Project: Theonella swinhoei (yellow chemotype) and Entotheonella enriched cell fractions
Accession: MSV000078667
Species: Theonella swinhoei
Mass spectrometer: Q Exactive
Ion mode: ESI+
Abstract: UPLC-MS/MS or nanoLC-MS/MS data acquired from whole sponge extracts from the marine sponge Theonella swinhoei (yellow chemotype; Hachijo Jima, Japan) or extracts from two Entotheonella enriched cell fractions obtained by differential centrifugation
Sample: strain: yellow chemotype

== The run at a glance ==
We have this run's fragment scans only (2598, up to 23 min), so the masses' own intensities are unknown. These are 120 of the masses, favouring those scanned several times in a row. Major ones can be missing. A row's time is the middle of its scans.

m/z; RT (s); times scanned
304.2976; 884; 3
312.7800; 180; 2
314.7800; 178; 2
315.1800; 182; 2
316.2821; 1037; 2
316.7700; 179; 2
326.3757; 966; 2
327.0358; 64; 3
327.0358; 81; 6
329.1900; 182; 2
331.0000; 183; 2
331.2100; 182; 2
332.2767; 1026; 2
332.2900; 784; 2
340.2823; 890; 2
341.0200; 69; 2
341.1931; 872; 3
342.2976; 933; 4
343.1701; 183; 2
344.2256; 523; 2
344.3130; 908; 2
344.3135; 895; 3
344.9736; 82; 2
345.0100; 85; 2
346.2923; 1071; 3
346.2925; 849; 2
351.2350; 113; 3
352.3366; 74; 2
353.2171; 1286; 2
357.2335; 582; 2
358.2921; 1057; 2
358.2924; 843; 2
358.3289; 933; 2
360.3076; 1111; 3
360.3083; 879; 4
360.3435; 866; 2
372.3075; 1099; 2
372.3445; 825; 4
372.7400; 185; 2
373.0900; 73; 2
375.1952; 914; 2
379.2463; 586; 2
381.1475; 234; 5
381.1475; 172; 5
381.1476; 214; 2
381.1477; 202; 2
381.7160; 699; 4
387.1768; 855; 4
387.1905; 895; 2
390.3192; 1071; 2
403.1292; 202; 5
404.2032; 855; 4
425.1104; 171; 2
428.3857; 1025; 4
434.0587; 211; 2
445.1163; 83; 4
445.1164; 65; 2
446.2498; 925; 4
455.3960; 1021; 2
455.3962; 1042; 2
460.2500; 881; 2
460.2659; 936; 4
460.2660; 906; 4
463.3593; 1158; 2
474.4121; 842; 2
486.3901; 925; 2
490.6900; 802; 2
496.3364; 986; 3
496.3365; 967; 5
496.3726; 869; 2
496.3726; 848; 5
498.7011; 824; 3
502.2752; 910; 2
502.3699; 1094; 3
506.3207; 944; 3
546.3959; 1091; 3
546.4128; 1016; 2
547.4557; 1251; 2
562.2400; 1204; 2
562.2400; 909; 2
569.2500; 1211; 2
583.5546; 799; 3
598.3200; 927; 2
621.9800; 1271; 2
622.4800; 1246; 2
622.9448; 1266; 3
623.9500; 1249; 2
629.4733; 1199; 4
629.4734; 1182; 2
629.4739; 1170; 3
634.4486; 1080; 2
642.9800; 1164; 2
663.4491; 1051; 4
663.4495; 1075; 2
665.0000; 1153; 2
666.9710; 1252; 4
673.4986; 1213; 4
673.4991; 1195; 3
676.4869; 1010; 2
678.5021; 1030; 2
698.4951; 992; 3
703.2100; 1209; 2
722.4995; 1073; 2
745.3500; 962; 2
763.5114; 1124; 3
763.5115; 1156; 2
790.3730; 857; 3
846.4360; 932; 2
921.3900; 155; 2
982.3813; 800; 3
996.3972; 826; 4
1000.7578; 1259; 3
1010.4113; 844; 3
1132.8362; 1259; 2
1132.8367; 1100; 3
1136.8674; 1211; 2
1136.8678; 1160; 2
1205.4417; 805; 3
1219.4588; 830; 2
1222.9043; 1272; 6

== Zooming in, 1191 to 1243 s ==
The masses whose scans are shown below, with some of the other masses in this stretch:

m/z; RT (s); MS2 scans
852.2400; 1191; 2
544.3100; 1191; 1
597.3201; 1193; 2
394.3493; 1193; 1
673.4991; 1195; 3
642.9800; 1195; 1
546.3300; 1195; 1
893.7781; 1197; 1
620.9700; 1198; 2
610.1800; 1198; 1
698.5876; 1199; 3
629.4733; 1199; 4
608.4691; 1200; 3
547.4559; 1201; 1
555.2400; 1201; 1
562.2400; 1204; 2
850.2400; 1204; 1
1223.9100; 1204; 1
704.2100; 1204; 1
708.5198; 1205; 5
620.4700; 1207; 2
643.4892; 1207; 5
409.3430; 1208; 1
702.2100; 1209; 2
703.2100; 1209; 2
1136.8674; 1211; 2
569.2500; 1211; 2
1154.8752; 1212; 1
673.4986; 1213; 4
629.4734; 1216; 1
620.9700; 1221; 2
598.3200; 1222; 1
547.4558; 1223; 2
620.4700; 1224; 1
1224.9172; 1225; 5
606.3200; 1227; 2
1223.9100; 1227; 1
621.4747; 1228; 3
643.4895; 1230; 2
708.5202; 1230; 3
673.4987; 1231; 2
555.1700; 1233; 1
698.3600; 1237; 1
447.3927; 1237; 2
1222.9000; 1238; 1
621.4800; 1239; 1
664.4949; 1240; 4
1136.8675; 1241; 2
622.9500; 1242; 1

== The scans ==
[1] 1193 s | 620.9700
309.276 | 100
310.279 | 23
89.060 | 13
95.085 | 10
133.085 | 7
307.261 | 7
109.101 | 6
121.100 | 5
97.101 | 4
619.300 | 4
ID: By mass alone: 121.100 C9H13+, 109.101 C8H13+, 95.085 C7H11+, 89.060 C4H9O2+. No formula scored well. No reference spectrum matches.

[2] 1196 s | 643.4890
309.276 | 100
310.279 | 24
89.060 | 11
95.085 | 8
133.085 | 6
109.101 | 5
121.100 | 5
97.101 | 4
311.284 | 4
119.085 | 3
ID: Candidate ion formulas, none certain: C40H67O6+ 0.78. If right, neutral C40H66O6, [M+H]+. If C40H67O6+: assigned product ions: 309.276 C20H37O2+, 121.100 C9H13+, 109.101 C8H13+, 97.101 C7H13+, 95.085 C7H11+. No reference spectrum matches.

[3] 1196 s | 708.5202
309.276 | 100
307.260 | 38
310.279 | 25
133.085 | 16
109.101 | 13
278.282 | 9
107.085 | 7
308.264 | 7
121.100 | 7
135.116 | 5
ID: Ion formula probably C37H74NO11+. Estimated probability 0.66.
Possible structures for C37H70O11 [M+NH4]+ (probability): CCCCCCCCC=CCCCCCCCC(=O)OCCOCCOCCOCCOCCOCCOCCOCCC(=O)OCC (in silico) (0.14); other (0.86)
Assigned peaks: 107.085 C8H11+; 109.101 C8H13+; 121.100 C9H13+; 135.116 C10H15+; 278.282 C19H36N+; 307.260 C20H35O2+; 309.276 C20H37O2+

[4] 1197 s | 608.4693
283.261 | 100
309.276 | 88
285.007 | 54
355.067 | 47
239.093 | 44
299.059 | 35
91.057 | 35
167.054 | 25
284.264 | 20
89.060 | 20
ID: Ion formula probably C32H66NO9+.

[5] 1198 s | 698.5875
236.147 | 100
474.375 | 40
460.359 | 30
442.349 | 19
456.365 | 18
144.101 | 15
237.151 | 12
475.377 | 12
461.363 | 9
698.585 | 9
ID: Fragments are those of a DGTS or DGTA betaine lipid. Mass fits DGTS 31:0, C41H79NO7, as [M+H]+.
Assigned peaks: 144.101 C7H14NO2+; 236.147 C10H22NO5+; 442.349 C25H48NO5+; 456.365 C26H50NO5+; 460.359 C25H50NO6+; 474.375 C26H52NO6+; 698.585 precursor

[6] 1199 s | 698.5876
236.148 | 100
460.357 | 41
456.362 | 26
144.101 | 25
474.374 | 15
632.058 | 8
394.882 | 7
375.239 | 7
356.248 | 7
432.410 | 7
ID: Fragments are those of a DGTS or DGTA betaine lipid. Mass fits DGTS 31:0, C41H79NO7, as [M+H]+. Sum composition; the individual chains are not resolved.
Assigned peaks: 144.101 C7H14NO2+; 236.148 C10H22NO5+; 474.374 C26H52NO6+

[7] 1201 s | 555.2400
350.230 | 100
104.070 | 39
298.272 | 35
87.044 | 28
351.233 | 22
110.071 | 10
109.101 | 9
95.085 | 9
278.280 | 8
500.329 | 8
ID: By mass alone: 110.071 C5H8N3+, 109.101 C8H13+, 104.070 C4H10NO2+, 95.085 C7H11+, 87.044 C4H7O2+. No formula scored well. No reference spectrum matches.

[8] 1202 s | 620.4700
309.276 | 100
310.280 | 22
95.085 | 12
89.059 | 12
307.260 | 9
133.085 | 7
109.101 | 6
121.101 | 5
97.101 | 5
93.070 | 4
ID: C33H66NO9+; most likely C33H62O9 as [M+NH4]+. No structure assigned. Estimated probability 0.95.
Possible structures for C33H62O9 [M+NH4]+ (probability): CCCCCCCCC=CCCCCCCCC(=O)OCCOCC(OCCO)C1CCC(OCCO)C1OCCO (0.11); other (0.89)
Assigned peaks: 95.085 C7H11+; 97.101 C7H13+; 109.101 C8H13+; 121.101 C9H13+; 307.260 C20H35O2+; 309.276 C20H37O2+

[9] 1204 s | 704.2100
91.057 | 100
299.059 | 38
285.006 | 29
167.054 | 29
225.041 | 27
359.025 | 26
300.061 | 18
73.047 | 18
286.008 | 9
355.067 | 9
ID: Reads as siloxane background ion. Estimated probability 0.95.

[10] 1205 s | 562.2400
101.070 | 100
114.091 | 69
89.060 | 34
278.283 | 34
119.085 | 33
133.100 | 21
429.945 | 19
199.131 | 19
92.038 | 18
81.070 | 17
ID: By mass alone: 133.100 C10H13+, 119.085 C9H11+, 114.091 C6H12NO+, 101.070 C4H9N2O+, 89.060 C4H9O2+, 81.070 C6H9+. Commonly read as 89.060 (polyethylene glycol unit), though other structures fit. No formula scored well. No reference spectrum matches.

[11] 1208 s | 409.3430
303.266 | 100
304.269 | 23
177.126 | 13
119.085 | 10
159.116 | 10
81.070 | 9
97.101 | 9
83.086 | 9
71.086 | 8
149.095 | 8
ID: Candidate ion formulas, none certain: C29H45O+ 0.85. If C29H45O+: assigned ions: 303.266 C21H35O+, 177.126 C12H17O+, 159.116 C12H15+, 149.095 C10H13O+, 119.085 C9H11+, 97.101 C7H13+, 83.086 C6H11+, 81.070 C6H9+, 71.086 C5H11+. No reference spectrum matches.

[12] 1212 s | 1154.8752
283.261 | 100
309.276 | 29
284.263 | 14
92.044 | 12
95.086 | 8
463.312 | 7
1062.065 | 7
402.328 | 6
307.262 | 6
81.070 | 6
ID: By mass alone: 95.086 C7H11+, 81.070 C6H9+. No formula scored well. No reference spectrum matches.

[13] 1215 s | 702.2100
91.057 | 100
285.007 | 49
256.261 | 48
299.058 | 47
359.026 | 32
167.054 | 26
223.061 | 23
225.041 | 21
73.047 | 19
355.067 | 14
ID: Reads as siloxane background ion. Estimated probability 0.95.

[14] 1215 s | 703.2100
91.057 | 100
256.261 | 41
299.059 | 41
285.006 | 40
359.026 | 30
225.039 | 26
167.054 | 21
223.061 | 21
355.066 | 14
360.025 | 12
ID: Reads as siloxane background ion. Estimated probability 0.95.

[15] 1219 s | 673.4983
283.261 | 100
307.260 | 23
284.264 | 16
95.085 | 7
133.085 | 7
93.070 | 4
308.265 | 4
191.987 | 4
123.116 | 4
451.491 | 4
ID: By mass alone: 133.085 C6H13O3+, 95.085 C7H11+. No formula scored well. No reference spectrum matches.

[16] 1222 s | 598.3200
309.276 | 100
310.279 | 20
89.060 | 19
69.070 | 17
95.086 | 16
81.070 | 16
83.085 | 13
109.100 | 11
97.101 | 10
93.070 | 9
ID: By mass alone: 109.100 C8H13+, 97.101 C7H13+, 95.086 C7H11+, 93.070 C7H9+, 89.060 C4H9O2+, 83.085 C6H11+, 81.070 C6H9+, 69.070 C5H9+. Commonly read as 89.060 (polyethylene glycol unit), though other structures fit. Candidate ion formulas, none certain: C30H48NO11+ 0.20; C27H52NO11S+ 0.13. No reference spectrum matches.

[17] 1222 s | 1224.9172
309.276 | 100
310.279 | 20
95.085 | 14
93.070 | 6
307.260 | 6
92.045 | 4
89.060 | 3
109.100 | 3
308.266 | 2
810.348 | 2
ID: By mass alone: 95.085 C7H11+, 93.070 C7H9+. No formula scored well. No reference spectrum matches.

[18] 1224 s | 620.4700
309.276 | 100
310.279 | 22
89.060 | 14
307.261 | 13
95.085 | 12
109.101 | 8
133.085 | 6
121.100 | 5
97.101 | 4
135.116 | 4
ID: C33H66NO9+; most likely C33H62O9 as [M+NH4]+. No structure assigned. Estimated probability 0.95.
Possible structures for C33H62O9 [M+NH4]+ (probability): CCCCCCCCC=CCCCCCCCC(=O)OCCOCC(OCCO)C1CCC(OCCO)C1OCCO (0.11); other (0.89)
Assigned peaks: 95.085 C7H11+; 97.101 C7H13+; 109.101 C8H13+; 121.100 C9H13+; 307.261 C20H35O2+; 309.276 C20H37O2+

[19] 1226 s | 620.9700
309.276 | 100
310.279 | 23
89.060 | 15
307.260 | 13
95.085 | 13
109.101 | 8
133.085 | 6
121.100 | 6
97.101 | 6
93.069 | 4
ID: By mass alone: 121.100 C9H13+, 109.101 C8H13+, 97.101 C7H13+, 95.085 C7H11+, 89.060 C4H9O2+. Commonly read as 89.060 (polyethylene glycol unit), though other structures fit. No formula scored well. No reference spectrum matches.

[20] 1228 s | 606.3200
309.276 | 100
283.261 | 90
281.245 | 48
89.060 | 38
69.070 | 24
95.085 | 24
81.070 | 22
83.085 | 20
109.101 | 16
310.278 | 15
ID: By mass alone: 109.101 C8H13+, 95.085 C7H11+, 89.060 C4H9O2+, 83.085 C6H11+, 81.070 C6H9+, 69.070 C5H9+. Commonly read as 89.060 (polyethylene glycol unit), though other structures fit. Candidate ion formulas, none certain: C30H49NNaO10+ 0.12. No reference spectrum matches.

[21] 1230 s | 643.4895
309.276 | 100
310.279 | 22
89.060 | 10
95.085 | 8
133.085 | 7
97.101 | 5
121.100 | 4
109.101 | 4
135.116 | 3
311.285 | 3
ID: Candidate ion formulas, none certain: C40H67O6+ 0.68. If right, neutral C40H66O6, [M+H]+. If C40H67O6+: assigned product ions: 309.276 C20H37O2+, 121.100 C9H13+, 97.101 C7H13+, 95.085 C7H11+. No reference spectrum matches.

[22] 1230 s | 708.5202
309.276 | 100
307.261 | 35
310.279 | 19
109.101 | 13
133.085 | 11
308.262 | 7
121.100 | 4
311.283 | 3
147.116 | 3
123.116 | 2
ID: Ion formula probably C37H74NO11+. Estimated probability 0.66.
Possible structures for C37H70O11 [M+NH4]+ (probability): CCCCCCCCC=CCCCCCCCC(=O)OCCOCCOCCOCCOCCOCCOCCOCCC(=O)OCC (in silico) (0.14); other (0.86)
Assigned peaks: 109.101 C8H13+; 307.261 C20H35O2+; 309.276 C20H37O2+

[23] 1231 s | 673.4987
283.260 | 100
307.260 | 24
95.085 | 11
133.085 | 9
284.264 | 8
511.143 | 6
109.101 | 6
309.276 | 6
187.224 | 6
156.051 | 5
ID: Candidate ion formulas, none certain: C41H69O7+ 0.83. If right, neutral C41H68O7, [M+H]+. If C41H69O7+: peaks explained: 309.276 C20H37O2+, 307.260 C20H35O2+, 283.260 C18H35O2+, 109.101 C8H13+, 95.085 C7H11+. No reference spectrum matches.

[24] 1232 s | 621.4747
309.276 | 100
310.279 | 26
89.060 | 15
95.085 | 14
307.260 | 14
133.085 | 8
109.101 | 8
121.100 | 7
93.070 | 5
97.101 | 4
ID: Ion formula probably C33H66NO9+. What was isolated is the M+1 isotope of that ion. Estimated probability 0.54.

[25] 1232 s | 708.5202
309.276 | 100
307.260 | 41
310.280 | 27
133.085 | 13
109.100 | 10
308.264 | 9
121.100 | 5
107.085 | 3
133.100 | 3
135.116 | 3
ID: Ion formula probably C37H74NO11+. Estimated probability 0.66.
Possible structures for C37H70O11 [M+NH4]+ (probability): CCCCCCCCC=CCCCCCCCC(=O)OCCOCCOCCOCCOCCOCCOCCOCCC(=O)OCC (in silico) (0.14); other (0.86)
Assigned peaks: 109.100 C8H13+; 121.100 C9H13+; 307.260 C20H35O2+; 309.276 C20H37O2+

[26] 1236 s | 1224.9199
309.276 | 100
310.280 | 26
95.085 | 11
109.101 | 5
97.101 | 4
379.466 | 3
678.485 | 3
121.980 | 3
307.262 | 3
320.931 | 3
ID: By mass alone: 109.101 C8H13+, 95.085 C7H11+. No formula scored well. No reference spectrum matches.

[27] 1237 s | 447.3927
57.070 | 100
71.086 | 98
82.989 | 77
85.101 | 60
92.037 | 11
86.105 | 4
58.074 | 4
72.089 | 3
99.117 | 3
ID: C26H56O3P+; most likely C26H55O3P as [M+H]+. No structure assigned. Estimated probability 0.88.
Assigned peaks: 57.070 C4H9+; 71.086 C5H11+; 82.989 H4O3P+; 85.101 C6H13+

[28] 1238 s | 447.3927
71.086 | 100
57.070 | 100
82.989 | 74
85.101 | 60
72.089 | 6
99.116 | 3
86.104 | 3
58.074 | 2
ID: C26H56O3P+; most likely C26H55O3P as [M+H]+. No structure assigned. Estimated probability 0.88.
Assigned peaks: 57.070 C4H9+; 71.086 C5H11+; 82.989 H4O3P+; 85.101 C6H13+

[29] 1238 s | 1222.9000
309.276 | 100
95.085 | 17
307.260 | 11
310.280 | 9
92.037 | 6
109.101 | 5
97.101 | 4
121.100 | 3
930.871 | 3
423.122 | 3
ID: C66H128NO18+; most likely C33H62O9 as [2M+NH4]+. No structure assigned. This ion alone may not settle the call. Estimated probability 0.83.
Assigned peaks: 95.085 C7H11+; 109.101 C8H13+; 309.276 C20H37O2+

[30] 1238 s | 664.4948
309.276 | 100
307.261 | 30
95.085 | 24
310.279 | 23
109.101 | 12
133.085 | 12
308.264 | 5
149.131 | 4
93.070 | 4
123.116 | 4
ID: C35H70NO10+; most likely C35H66O10 as [M+NH4]+. No structure assigned. Estimated probability 0.89.
Assigned peaks: 93.070 C7H9+; 95.085 C7H11+; 109.101 C8H13+; 123.116 C9H15+; 149.131 C11H17+; 307.261 C20H35O2+; 309.276 C20H37O2+

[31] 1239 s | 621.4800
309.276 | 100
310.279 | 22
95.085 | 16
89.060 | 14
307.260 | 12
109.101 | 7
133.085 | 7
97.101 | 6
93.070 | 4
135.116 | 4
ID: By mass alone: 109.101 C8H13+, 97.101 C7H13+, 95.085 C7H11+, 89.060 C4H9O2+. Candidate ion formulas, none certain: C34H70O7P+ 0.36. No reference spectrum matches.

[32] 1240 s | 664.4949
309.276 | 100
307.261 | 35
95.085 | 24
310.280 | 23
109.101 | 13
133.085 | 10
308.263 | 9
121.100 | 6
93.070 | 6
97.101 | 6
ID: C35H70NO10+; most likely C35H66O10 as [M+NH4]+. No structure assigned. Estimated probability 0.89.
Assigned peaks: 93.070 C7H9+; 95.085 C7H11+; 97.101 C7H13+; 109.101 C8H13+; 121.100 C9H13+; 307.261 C20H35O2+; 309.276 C20H37O2+

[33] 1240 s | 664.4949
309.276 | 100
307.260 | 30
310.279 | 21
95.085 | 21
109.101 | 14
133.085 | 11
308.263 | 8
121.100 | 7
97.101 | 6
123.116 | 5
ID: C35H70NO10+; most likely C35H66O10 as [M+NH4]+. No structure assigned. Estimated probability 0.89.
Assigned peaks: 95.085 C7H11+; 97.101 C7H13+; 109.101 C8H13+; 121.100 C9H13+; 123.116 C9H15+; 307.260 C20H35O2+; 309.276 C20H37O2+

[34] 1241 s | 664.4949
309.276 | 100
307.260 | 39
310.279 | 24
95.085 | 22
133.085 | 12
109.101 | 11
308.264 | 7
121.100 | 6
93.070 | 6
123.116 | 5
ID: C35H70NO10+; most likely C35H66O10 as [M+NH4]+. No structure assigned. Estimated probability 0.89.
Assigned peaks: 93.070 C7H9+; 95.085 C7H11+; 109.101 C8H13+; 121.100 C9H13+; 123.116 C9H15+; 307.260 C20H35O2+; 309.276 C20H37O2+

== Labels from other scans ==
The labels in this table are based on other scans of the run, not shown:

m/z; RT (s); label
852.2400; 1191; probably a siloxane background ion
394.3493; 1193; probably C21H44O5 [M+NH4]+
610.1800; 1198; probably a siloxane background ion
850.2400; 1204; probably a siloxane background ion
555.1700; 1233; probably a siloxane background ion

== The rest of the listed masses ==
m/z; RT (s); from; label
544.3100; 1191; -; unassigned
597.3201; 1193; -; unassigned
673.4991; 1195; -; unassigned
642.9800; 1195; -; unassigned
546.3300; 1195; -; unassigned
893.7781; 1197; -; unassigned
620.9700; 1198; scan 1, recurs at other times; unassigned (perhaps background, or a peak's tail)
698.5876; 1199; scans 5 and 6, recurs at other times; DGTS 31:0, C41H79NO7 [M+H]+ (perhaps background, or a peak's tail)
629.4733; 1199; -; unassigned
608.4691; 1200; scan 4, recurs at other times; tentatively C32H66NO9+ (perhaps background, or a peak's tail)
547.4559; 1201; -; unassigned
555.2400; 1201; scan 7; unassigned
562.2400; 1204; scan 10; unassigned
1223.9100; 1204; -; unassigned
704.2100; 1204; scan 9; probably a siloxane background ion
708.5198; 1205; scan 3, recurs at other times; tentatively C37H74NO11+ (perhaps background, or a peak's tail)
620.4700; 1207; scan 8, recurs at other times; probably C33H62O9 [M+NH4]+ (perhaps background, or a peak's tail)
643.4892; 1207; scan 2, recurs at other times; unassigned (perhaps background, or a peak's tail)
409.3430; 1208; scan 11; unassigned
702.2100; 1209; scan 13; probably a siloxane background ion
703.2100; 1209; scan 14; probably a siloxane background ion
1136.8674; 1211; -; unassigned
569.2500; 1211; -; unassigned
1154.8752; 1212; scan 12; unassigned
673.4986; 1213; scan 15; unassigned
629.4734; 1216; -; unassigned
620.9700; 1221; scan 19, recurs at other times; unassigned (perhaps background, or a peak's tail)
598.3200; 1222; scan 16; unassigned
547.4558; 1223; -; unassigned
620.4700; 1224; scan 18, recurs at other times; probably C33H62O9 [M+NH4]+ (perhaps background, or a peak's tail)
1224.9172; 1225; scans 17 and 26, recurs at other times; unassigned (perhaps background, or a peak's tail)
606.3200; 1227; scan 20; unassigned
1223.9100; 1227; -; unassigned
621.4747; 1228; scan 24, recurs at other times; perhaps an isotope peak of C33H66NO9+ (perhaps background, or a peak's tail)
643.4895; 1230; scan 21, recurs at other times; unassigned (perhaps background, or a peak's tail)
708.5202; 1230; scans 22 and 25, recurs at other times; tentatively C37H74NO11+ (perhaps background, or a peak's tail)
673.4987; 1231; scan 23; unassigned
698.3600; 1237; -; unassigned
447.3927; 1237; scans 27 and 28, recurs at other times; probably C26H55O3P [M+H]+ (perhaps background, or a peak's tail)
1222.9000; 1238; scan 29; probably C33H62O9 [2M+NH4]+
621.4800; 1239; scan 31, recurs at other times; unassigned (perhaps background, or a peak's tail)
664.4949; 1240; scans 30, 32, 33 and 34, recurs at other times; probably C35H66O10 [M+NH4]+ (perhaps background, or a peak's tail)
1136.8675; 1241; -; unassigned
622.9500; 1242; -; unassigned